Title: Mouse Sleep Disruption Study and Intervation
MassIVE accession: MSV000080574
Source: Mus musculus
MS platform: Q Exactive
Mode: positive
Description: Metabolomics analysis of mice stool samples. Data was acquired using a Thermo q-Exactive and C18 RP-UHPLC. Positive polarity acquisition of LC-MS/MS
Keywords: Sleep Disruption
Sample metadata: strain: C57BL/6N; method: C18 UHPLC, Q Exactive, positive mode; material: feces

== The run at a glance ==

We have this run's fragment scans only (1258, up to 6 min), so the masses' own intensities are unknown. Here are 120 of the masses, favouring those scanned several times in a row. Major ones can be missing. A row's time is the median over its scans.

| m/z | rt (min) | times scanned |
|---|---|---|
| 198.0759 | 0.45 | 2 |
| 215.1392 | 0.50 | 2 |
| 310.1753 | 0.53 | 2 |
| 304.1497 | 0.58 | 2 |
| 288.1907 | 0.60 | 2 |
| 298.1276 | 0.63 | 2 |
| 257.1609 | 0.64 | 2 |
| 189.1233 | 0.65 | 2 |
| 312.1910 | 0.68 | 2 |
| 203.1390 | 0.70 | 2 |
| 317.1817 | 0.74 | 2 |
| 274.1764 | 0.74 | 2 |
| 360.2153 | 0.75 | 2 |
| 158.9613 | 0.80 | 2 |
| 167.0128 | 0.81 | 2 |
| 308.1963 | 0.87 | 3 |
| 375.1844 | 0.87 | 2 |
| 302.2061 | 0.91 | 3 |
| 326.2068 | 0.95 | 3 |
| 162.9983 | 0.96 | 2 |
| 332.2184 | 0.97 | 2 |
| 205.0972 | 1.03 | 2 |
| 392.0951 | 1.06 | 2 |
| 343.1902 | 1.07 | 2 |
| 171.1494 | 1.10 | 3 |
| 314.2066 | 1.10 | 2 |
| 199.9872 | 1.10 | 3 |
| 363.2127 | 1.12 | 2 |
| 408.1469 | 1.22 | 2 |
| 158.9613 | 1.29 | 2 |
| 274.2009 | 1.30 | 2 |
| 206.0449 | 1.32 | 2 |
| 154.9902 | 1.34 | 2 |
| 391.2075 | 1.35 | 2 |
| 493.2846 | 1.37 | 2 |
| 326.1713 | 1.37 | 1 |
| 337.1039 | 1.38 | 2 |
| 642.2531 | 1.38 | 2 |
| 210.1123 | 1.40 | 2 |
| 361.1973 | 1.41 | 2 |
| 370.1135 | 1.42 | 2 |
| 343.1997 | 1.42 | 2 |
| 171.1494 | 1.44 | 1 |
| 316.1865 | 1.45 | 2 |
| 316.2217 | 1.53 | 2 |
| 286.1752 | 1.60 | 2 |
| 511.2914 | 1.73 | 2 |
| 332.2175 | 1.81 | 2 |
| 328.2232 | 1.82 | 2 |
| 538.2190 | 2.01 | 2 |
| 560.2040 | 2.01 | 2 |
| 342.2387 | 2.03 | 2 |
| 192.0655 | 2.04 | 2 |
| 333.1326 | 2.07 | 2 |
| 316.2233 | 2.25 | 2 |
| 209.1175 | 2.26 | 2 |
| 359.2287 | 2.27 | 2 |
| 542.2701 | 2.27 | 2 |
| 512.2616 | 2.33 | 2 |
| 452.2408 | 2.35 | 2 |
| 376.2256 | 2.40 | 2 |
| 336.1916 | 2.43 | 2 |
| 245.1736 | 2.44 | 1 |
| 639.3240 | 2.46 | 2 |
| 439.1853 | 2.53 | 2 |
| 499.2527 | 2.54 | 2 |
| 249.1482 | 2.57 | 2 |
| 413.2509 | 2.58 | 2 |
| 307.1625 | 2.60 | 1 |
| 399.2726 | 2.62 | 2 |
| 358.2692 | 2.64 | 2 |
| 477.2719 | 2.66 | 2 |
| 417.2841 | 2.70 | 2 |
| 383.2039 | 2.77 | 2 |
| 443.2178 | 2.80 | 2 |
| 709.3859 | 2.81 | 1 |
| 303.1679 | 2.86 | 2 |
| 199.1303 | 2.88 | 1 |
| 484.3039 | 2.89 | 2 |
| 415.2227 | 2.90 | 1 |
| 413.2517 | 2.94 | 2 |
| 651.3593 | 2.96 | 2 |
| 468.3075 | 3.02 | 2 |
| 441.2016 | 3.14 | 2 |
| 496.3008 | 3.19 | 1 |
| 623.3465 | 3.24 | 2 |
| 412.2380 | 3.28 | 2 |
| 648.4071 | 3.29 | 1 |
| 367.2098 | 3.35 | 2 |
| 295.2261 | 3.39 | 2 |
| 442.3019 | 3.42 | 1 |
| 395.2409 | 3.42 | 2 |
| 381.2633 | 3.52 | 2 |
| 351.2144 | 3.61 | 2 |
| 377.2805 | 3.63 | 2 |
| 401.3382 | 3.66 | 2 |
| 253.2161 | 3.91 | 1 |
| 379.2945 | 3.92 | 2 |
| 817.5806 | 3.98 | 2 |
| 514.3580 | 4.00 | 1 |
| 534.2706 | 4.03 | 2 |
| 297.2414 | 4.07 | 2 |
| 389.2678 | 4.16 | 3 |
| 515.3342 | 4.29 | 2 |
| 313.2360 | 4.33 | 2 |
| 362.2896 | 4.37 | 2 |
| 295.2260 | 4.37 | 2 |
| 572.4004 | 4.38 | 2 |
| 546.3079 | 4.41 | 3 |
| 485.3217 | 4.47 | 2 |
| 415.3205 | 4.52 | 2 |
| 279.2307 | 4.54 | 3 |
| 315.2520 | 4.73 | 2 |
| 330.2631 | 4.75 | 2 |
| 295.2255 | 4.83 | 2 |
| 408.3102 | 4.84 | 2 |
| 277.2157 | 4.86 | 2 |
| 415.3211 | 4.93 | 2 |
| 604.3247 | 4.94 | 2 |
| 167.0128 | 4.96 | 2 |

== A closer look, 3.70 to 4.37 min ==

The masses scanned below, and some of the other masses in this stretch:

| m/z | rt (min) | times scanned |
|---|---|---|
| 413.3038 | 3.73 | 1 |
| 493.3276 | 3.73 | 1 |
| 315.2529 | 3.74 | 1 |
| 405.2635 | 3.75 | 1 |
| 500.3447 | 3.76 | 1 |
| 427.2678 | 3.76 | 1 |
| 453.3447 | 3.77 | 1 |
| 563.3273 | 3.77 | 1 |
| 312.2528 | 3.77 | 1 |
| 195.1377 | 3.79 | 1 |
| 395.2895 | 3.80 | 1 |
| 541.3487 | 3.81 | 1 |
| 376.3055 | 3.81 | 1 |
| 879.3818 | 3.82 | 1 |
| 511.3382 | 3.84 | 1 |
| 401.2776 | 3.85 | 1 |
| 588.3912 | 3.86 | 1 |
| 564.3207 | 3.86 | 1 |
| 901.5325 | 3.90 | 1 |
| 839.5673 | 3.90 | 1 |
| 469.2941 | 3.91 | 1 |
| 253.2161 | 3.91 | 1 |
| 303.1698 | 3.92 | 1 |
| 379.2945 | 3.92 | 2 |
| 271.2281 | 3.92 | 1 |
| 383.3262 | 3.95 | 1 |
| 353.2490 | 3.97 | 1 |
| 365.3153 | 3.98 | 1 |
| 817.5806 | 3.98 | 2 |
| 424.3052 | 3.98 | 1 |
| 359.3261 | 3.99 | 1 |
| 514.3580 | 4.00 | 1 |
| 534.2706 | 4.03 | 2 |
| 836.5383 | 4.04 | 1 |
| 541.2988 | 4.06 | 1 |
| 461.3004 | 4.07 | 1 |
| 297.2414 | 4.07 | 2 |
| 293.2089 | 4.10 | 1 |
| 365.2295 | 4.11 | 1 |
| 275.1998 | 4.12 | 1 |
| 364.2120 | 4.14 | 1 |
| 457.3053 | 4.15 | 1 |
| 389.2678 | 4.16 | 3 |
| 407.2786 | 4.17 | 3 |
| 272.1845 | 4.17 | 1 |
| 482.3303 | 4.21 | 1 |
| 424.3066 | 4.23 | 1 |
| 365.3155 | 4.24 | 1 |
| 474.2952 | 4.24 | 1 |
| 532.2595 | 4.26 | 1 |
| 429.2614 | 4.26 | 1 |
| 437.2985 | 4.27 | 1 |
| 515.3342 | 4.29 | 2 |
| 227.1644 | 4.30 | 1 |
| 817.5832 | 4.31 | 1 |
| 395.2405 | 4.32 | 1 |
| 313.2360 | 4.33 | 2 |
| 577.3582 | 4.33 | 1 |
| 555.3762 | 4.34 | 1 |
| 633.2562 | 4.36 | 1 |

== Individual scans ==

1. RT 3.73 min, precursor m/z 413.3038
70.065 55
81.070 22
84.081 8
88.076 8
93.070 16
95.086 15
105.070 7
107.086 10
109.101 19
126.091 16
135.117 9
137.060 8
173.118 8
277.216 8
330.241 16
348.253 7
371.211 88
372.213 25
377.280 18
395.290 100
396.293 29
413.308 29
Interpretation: Small ions: 173.118 C9H17O3+, 135.117 C10H15+, 109.101 C8H13+, 107.086 C8H11+, 105.070 C8H9+, 95.086 C7H11+, 93.070 C7H9+, 88.076 C4H10NO+, 84.081 C5H10N+, 81.070 C6H9+, 70.065 C4H8N+. No formula scored well. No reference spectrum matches.

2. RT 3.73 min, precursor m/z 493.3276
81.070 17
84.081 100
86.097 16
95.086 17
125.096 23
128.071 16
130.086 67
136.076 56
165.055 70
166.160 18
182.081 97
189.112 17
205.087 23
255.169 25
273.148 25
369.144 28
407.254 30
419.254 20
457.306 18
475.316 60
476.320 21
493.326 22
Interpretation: Ion C27H45N2O6+, likely [M+H]+ of C27H44N2O6; structure open. (p = 0.77).
Peak formulas, by exact mass: m/z 81.070 C6H9+; m/z 84.081 C5H10N+; m/z 86.097 C5H12N+; m/z 95.086 C7H11+; m/z 125.096 C8H13O+; m/z 128.071 C6H10NO2+; m/z 130.086 C6H12NO2+; m/z 136.076 C8H10NO+; m/z 165.055 C9H9O3+; m/z 166.160 C11H20N+; m/z 182.081 C9H12NO3+; m/z 189.112 C9H17O4+; m/z 205.087 C12H13O3+; m/z 255.169 C13H23N2O3+; m/z 273.148 C17H21O3+; m/z 407.254 C22H35N2O5+ (loss of C5H10O); m/z 419.254 C23H35N2O5+ (loss of C4H10O); m/z 457.306 C27H41N2O4+ (loss of 2 H2O); m/z 475.316 C27H43N2O5+ (loss of H2O); m/z 493.326 C27H45N2O6+ (precursor)

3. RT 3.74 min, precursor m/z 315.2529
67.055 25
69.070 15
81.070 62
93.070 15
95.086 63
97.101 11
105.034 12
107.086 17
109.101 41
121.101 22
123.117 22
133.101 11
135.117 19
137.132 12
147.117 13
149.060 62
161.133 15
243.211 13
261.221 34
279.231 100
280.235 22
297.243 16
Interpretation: A weak lead: FA 18:1;O2, C18H34O4, [M+H]+. (p = 0.53).
Peak formulas, by exact mass: m/z 67.055 C5H7+; m/z 69.070 C5H9+; m/z 81.070 C6H9+; m/z 93.070 C7H9+; m/z 95.086 C7H11+; m/z 97.101 C7H13+; m/z 105.034 C7H5O+; m/z 107.086 C8H11+; m/z 109.101 C8H13+; m/z 121.101 C9H13+; m/z 123.117 C9H15+; m/z 133.101 C10H13+; m/z 135.117 C10H15+; m/z 137.132 C10H17+; m/z 147.117 C11H15+; m/z 161.133 C12H17+; m/z 243.211 C18H27+; m/z 261.221 C18H29O+ (loss of 3 H2O); m/z 279.231 C18H31O2+ (loss of 2 H2O); m/z 297.243 C18H33O3+ (loss of H2O)

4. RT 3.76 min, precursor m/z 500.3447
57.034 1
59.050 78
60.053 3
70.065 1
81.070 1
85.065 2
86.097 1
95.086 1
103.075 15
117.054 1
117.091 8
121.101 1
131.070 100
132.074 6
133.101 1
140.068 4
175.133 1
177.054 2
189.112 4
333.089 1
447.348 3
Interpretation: Ion C23H50NO10+, likely [M+NH4]+ of C23H46O10; structure open. (p = 0.79).
Peak formulas, by exact mass: m/z 59.050 C3H7O+; m/z 103.075 C5H11O2+; m/z 117.091 C6H13O2+; m/z 131.070 C6H11O3+

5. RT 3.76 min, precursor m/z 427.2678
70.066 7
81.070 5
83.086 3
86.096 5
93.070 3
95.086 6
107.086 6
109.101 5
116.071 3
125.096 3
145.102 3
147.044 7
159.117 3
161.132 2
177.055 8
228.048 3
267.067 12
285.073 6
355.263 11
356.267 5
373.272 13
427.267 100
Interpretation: Small ions: 161.132 C12H17+, 159.117 C12H15+, 145.102 C11H13+, 116.071 C5H10NO2+, 109.101 C8H13+, 107.086 C8H11+, 95.086 C7H11+, 93.070 C7H9+, 86.096 C5H12N+, 83.086 C6H11+, 81.070 C6H9+, 70.066 C4H8N+. No formula scored well. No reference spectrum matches.

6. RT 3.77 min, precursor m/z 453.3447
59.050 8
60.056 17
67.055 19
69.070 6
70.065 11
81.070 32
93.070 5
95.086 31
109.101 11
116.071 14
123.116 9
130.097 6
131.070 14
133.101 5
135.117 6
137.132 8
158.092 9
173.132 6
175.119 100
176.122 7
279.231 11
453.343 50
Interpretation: Small ions: 173.132 C13H17+, 137.132 C10H17+, 135.117 C10H15+, 123.116 C9H15+, 116.071 C5H10NO2+, 109.101 C8H13+, 95.086 C7H11+, 81.070 C6H9+, 70.065 C4H8N+, 69.070 C5H9+, 67.055 C5H7+, 59.050 C3H7O+. No formula scored well. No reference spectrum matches.

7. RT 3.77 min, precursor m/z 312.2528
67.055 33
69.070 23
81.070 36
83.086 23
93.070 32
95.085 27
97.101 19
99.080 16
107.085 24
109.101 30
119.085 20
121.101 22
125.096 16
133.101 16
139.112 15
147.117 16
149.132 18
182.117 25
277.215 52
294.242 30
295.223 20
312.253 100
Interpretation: Ion formula C18H34NO3+; adduct and structure open. (p = 0.99).
Peak formulas, by exact mass: m/z 67.055 C5H7+; m/z 69.070 C5H9+; m/z 81.070 C6H9+; m/z 83.086 C6H11+; m/z 93.070 C7H9+; m/z 95.085 C7H11+; m/z 97.101 C7H13+; m/z 99.080 C6H11O+; m/z 107.085 C8H11+; m/z 109.101 C8H13+; m/z 119.085 C9H11+; m/z 121.101 C9H13+; m/z 125.096 C8H13O+; m/z 133.101 C10H13+; m/z 139.112 C9H15O+; m/z 147.117 C11H15+; m/z 149.132 C11H17+; m/z 182.117 C10H16NO2+; m/z 277.215 C18H29O2+ (loss of H2O + NH3); m/z 294.242 C18H32NO2+ (loss of H2O); m/z 312.253 C18H34NO3+ (precursor)

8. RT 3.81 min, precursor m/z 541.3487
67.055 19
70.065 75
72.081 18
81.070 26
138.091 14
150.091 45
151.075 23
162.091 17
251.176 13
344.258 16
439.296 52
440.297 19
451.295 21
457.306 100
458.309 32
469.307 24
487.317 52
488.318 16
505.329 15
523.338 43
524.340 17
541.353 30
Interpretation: Best ion formula, uncertain: C28H49N2O8+. (p = 0.59).
Peak formulas, by exact mass: m/z 67.055 C5H7+; m/z 70.065 C4H8N+; m/z 72.081 C4H10N+; m/z 81.070 C6H9+; m/z 138.091 C8H12NO+; m/z 150.091 C9H12NO+; m/z 151.075 C9H11O2+; m/z 162.091 C10H12NO+; m/z 251.176 C14H23N2O2+; m/z 344.258 C22H34NO2+; m/z 439.296 C27H39N2O3+; m/z 451.295 C28H39N2O3+; m/z 457.306 C27H41N2O4+; m/z 469.307 C28H41N2O4+; m/z 487.317 C28H43N2O5+ (loss of 3 H2O); m/z 505.329 C28H45N2O6+ (loss of 2 H2O); m/z 523.338 C28H47N2O7+ (loss of H2O); m/z 541.353 C28H49N2O8+ (precursor)

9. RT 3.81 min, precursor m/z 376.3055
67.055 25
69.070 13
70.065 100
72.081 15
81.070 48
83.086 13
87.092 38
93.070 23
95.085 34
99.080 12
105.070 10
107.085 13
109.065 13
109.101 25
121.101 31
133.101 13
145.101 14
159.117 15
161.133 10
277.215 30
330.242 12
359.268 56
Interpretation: Best ion formula, uncertain: C20H42NO5+. (p = 0.59).
Peak formulas, by exact mass: m/z 67.055 C5H7+; m/z 69.070 C5H9+; m/z 81.070 C6H9+; m/z 83.086 C6H11+; m/z 93.070 C7H9+; m/z 95.085 C7H11+; m/z 99.080 C6H11O+; m/z 105.070 C8H9+; m/z 107.085 C8H11+; m/z 109.065 C7H9O+; m/z 109.101 C8H13+; m/z 121.101 C9H13+; m/z 133.101 C10H13+; m/z 145.101 C11H13+; m/z 159.117 C12H15+; m/z 161.133 C12H17+; m/z 277.215 C18H29O2+

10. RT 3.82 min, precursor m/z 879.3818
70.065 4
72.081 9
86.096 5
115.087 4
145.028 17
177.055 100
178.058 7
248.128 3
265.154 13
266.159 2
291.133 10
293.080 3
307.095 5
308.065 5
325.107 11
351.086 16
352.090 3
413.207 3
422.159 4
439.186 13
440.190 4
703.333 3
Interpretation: Best ion formula, uncertain: C48H55N4O12+. (p = 0.89).
Peak formulas, by exact mass: m/z 72.081 C4H10N+; m/z 86.096 C5H12N+; m/z 115.087 C5H11N2O+; m/z 145.028 C9H5O2+; m/z 177.055 C10H9O3+; m/z 265.154 C14H21N2O3+; m/z 291.133 C15H19N2O4+; m/z 308.065 C16H10N3O4+; m/z 439.186 C24H27N2O6+

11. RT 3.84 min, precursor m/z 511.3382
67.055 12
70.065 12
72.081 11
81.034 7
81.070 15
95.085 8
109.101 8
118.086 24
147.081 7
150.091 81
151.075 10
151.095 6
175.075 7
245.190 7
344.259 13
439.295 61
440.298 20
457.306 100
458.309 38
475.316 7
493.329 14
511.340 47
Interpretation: Ion C27H47N2O7+, likely [M+H]+ of C27H46N2O7; structure open. A better scan would help confirm this. (p = 0.72).
Peak formulas, by exact mass: m/z 67.055 C5H7+; m/z 70.065 C4H8N+; m/z 72.081 C4H10N+; m/z 81.034 C5H5O+; m/z 81.070 C6H9+; m/z 95.085 C7H11+; m/z 109.101 C8H13+; m/z 118.086 C5H12NO2+; m/z 147.081 C10H11O+; m/z 150.091 C9H12NO+; m/z 151.075 C9H11O2+; m/z 175.075 C11H11O2+; m/z 245.190 C17H25O+; m/z 344.259 C22H34NO2+; m/z 439.295 C27H39N2O3+; m/z 457.306 C27H41N2O4+ (loss of 3 H2O); m/z 475.316 C27H43N2O5+ (loss of 2 H2O); m/z 493.329 C27H45N2O6+ (loss of H2O); m/z 511.340 C27H47N2O7+ (precursor)

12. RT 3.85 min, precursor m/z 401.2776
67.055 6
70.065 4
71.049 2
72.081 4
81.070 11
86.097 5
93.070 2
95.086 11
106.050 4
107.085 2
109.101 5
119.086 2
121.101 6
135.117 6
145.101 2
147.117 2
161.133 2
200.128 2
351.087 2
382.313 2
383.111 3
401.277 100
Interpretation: Small ions: 161.133 C12H17+, 147.117 C11H15+, 145.101 C11H13+, 135.117 C10H15+, 121.101 C9H13+, 119.086 C9H11+, 109.101 C8H13+, 107.085 C8H11+, 106.050 C3H8NO3+, 95.086 C7H11+, 93.070 C7H9+, 86.097 C5H12N+, 81.070 C6H9+, 72.081 C4H10N+, 70.065 C4H8N+, 67.055 C5H7+. Tentative formulas, best first: C24H37N2O3+, score 0.12. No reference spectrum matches.

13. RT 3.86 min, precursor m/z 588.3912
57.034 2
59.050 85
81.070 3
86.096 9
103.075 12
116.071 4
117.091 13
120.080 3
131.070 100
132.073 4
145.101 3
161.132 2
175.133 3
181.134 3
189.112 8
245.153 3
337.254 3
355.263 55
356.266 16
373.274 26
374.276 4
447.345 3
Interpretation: Small ions: 117.091 C6H13O2+, 86.096 C5H12N+, 59.050 C3H7O+. No formula scored well. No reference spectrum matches.

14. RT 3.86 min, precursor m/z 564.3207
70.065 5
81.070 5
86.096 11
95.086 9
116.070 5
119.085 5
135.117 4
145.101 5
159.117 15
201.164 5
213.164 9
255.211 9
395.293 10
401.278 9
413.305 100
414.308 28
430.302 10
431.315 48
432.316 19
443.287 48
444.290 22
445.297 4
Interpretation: Best ion formula, uncertain: C27H50NO9S+.

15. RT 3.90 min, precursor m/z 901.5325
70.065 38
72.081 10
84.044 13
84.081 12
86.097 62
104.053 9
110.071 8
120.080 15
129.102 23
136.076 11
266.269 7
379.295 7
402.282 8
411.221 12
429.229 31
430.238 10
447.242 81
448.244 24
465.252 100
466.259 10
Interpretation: Small ions: 120.080 C8H10N+, 86.097 C5H12N+, 84.081 C5H10N+, 84.044 C4H6NO+, 72.081 C4H10N+, 70.065 C4H8N+. No formula scored well. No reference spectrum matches.

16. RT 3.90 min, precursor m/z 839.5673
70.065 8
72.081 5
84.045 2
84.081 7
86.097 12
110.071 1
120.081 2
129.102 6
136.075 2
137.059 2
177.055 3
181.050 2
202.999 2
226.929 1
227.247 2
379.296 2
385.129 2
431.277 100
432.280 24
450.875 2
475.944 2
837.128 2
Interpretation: Small ions: 86.097 C5H12N+, 84.081 C5H10N+, 72.081 C4H10N+, 70.065 C4H8N+. No formula scored well. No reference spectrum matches.

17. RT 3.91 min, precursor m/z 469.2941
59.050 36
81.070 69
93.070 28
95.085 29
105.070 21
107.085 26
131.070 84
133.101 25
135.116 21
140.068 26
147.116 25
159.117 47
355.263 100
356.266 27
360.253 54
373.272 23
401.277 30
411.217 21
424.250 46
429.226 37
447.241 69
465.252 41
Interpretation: Small ions: 159.117 C12H15+, 147.116 C11H15+, 135.116 C10H15+, 133.101 C10H13+, 107.085 C8H11+, 105.070 C8H9+, 95.085 C7H11+, 93.070 C7H9+, 81.070 C6H9+, 59.050 C3H7O+. No formula scored well. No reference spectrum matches.

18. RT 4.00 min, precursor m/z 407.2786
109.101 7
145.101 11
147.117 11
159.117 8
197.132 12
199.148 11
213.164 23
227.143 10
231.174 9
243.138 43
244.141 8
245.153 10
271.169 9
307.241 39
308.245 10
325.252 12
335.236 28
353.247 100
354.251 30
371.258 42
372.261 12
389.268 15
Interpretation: [M+H]+, C24H38O5, C1(C(C)CCC(=O)O)CCC2C3C(O)CC4CC(O)CCC4(C)C3CC(=O)C12C, 3-alpha-7-beta-12-keto [level 2]. Compound class: Lipids and lipid-like molecules / Steroids and steroid derivatives.
Peak formulas, by exact mass: m/z 109.101 C8H13+; m/z 145.101 C11H13+; m/z 147.117 C11H15+; m/z 159.117 C12H15+; m/z 197.132 C15H17+; m/z 199.148 C15H19+; m/z 213.164 C16H21+; m/z 231.174 C16H23O+; m/z 245.153 C16H21O2+; m/z 307.241 C23H31+; m/z 325.252 C23H33O+; m/z 335.236 C24H31O+; m/z 353.247 C24H33O2+ (loss of 3 H2O); m/z 371.258 C24H35O3+ (loss of 2 H2O); m/z 389.268 C24H37O4+ (loss of H2O)

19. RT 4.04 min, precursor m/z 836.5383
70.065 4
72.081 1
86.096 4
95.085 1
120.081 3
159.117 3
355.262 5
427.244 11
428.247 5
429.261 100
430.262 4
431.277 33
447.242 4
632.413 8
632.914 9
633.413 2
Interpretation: Best ion formula, uncertain: C48H76NaO10+. What was isolated is the M+1 isotope of that ion. (p = 0.62)

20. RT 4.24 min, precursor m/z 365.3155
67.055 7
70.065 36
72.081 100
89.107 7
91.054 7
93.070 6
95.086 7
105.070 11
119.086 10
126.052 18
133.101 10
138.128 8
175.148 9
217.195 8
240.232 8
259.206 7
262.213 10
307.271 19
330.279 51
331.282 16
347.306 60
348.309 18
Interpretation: A weak lead: FA 18:3;O amide of putrescine, C22H40N2O2, [M+H]+. (p = 0.81).
Peak formulas, by exact mass: m/z 67.055 C5H7+; m/z 70.065 C4H8N+; m/z 72.081 C4H10N+; m/z 89.107 C4H13N2+; m/z 91.054 C7H7+; m/z 93.070 C7H9+; m/z 95.086 C7H11+; m/z 105.070 C8H9+; m/z 119.086 C9H11+; m/z 133.101 C10H13+; m/z 138.128 C9H16N+; m/z 175.148 C13H19+; m/z 217.195 C16H25+; m/z 240.232 C15H30NO+; m/z 330.279 C22H36NO+ (loss of H2O + NH3); m/z 347.306 C22H39N2O+ (loss of H2O)

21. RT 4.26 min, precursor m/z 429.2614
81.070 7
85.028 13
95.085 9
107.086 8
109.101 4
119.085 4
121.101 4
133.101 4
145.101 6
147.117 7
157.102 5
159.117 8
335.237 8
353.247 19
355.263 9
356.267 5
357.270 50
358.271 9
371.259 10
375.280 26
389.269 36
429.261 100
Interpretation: Ion formula C24H38NaO5+; adduct and structure open. (p = 0.92). Likely class: Steroids and steroid derivatives.
Peak formulas, by exact mass: m/z 81.070 C6H9+; m/z 85.028 C4H5O2+; m/z 95.085 C7H11+; m/z 107.086 C8H11+; m/z 109.101 C8H13+; m/z 119.085 C9H11+; m/z 121.101 C9H13+; m/z 133.101 C10H13+; m/z 145.101 C11H13+; m/z 147.117 C11H15+; m/z 157.102 C12H13+; m/z 159.117 C12H15+; m/z 335.237 C24H31O+; m/z 353.247 C24H33O2+; m/z 371.259 C24H35O3+; m/z 429.261 C24H38NaO5+ (precursor)

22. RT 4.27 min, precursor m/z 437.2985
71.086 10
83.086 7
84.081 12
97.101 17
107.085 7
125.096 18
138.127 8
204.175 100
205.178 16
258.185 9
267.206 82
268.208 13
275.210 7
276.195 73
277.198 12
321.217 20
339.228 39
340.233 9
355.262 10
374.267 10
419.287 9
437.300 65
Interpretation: Best ion formula, uncertain: C24H41N2O5+. (p = 0.64).
Peak formulas, by exact mass: m/z 71.086 C5H11+; m/z 83.086 C6H11+; m/z 84.081 C5H10N+; m/z 97.101 C7H13+; m/z 107.085 C8H11+; m/z 125.096 C8H13O+; m/z 138.127 C9H16N+; m/z 204.175 C14H22N+; m/z 258.185 C17H24NO+; m/z 267.206 C15H27N2O2+; m/z 275.210 C17H27N2O+; m/z 276.195 C17H26NO2+; m/z 321.217 C18H29N2O3+; m/z 339.228 C18H31N2O4+ (loss of C6H10O); m/z 374.267 C23H36NO3+ (loss of CH5NO2); m/z 437.300 C24H41N2O5+ (precursor)

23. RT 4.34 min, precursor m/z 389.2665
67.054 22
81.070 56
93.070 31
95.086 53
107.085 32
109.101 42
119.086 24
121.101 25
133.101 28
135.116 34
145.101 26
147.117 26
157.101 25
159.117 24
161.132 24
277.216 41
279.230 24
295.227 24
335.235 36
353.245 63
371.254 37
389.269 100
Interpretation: This mass peaks at the same time as that of scan 18, and the two masses fit one molecule, C24H38O5, as [M+H]+ there and [M+H-H2O]+ here. The ion is then C24H37O4+.
Peak formulas, by exact mass: m/z 67.054 C5H7+; m/z 81.070 C6H9+; m/z 93.070 C7H9+; m/z 95.086 C7H11+; m/z 107.085 C8H11+; m/z 109.101 C8H13+; m/z 119.086 C9H11+; m/z 121.101 C9H13+; m/z 133.101 C10H13+; m/z 135.116 C10H15+; m/z 145.101 C11H13+; m/z 147.117 C11H15+; m/z 157.101 C12H13+; m/z 159.117 C12H15+; m/z 161.132 C12H17+; m/z 277.216 C18H29O2+; m/z 279.230 C18H31O2+; m/z 295.227 C18H31O3+ (loss of C6H6O); m/z 335.235 C24H31O+ (loss of 3 H2O); m/z 389.269 C24H37O4+ (precursor)

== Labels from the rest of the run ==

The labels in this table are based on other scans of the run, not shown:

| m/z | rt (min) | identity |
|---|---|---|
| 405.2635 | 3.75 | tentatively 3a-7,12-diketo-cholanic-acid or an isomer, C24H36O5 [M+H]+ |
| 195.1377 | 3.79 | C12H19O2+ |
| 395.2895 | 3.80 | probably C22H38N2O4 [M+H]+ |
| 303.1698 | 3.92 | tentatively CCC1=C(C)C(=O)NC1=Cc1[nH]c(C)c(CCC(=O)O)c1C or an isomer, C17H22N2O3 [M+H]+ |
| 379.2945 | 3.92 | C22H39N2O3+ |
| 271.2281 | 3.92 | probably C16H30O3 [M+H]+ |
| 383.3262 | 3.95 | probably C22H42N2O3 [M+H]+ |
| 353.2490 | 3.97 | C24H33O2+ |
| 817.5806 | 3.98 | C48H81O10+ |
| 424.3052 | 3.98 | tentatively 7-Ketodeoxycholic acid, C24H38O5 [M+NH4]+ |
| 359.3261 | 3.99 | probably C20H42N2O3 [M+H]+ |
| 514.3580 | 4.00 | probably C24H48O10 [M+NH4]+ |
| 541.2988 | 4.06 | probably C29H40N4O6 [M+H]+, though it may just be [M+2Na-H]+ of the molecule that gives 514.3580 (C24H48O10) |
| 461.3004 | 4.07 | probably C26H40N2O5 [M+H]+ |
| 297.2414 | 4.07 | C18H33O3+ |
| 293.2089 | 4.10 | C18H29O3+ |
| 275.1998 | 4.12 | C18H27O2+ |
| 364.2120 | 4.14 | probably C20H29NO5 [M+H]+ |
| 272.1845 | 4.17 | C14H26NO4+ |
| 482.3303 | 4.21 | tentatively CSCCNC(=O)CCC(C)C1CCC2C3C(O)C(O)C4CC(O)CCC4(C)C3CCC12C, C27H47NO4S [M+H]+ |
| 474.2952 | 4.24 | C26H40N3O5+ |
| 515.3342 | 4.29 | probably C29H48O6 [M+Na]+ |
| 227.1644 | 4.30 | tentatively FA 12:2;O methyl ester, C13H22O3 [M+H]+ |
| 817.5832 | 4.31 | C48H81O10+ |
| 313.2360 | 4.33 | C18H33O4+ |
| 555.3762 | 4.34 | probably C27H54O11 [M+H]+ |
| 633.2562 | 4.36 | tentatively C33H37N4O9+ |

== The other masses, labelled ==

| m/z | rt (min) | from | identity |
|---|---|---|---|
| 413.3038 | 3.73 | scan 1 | unlabelled |
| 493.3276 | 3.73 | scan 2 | probably C27H44N2O6 [M+H]+ |
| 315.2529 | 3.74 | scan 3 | tentatively FA 18:1;O2, C18H34O4 [M+H]+ |
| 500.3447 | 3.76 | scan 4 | probably C23H46O10 [M+NH4]+ |
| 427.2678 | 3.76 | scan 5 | unlabelled |
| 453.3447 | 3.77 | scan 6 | unlabelled |
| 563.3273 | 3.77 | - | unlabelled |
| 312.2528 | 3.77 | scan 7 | C18H34NO3+ |
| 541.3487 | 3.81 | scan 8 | tentatively C28H49N2O8+ |
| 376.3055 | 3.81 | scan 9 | tentatively C20H42NO5+ |
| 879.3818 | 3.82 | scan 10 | tentatively C48H55N4O12+ |
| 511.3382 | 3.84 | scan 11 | probably C27H46N2O7 [M+H]+ |
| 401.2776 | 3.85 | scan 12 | unlabelled |
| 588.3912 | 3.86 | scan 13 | unlabelled |
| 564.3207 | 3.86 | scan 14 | tentatively C27H50NO9S+ |
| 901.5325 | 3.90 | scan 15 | unlabelled |
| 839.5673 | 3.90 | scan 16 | unlabelled |
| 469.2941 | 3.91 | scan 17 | unlabelled |
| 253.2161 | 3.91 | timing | probably [M+H-H2O]+ of the molecule that gives 271.2281 (C16H30O3) |
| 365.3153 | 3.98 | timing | probably [M+H-H2O]+ of the molecule that gives 383.3262 (C22H42N2O3) |
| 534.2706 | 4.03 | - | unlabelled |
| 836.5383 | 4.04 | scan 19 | perhaps an isotope peak of C48H76NaO10+ |
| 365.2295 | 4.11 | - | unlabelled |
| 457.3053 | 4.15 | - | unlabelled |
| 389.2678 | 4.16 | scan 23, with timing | probably [M+H-H2O]+ of the molecule that gives 407.2786 (putatively 3-alpha-7-beta-12-keto) |
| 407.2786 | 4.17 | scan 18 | putatively 3-alpha-7-beta-12-keto, C24H38O5 [M+H]+ |
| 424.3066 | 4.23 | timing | probably [M+NH4]+ of the molecule that gives 407.2786 (putatively 3-alpha-7-beta-12-keto) |
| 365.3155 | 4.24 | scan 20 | tentatively FA 18:3;O amide of putrescine, C22H40N2O2 [M+H]+ |
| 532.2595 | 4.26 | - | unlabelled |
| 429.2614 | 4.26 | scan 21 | C24H38NaO5+ |
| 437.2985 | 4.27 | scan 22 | tentatively C24H41N2O5+ |
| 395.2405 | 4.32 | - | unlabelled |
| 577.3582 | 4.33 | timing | probably [M+Na]+ of the molecule that gives 555.3762 (C27H54O11) |

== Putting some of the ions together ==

- At 3.92 min, 2 masses probably come from one molecule, C16H30O3: 271.2281 [M+H]+ and 253.2161 [M+H-H2O]+.
- At 3.95 min, 2 masses probably come from one molecule, C22H42N2O3: 383.3262 [M+H]+ and 365.3153 [M+H-H2O]+.
- At 4.17 min, 3 masses probably come from one molecule, putatively 3-alpha-7-beta-12-keto (C24H38O5): 407.2786 [M+H]+, 424.3066 [M+NH4]+ and 389.2678 [M+H-H2O]+.
- At 4.34 min, 2 masses probably come from one molecule, C27H54O11: 555.3762 [M+H]+ and 577.3582 [M+Na]+.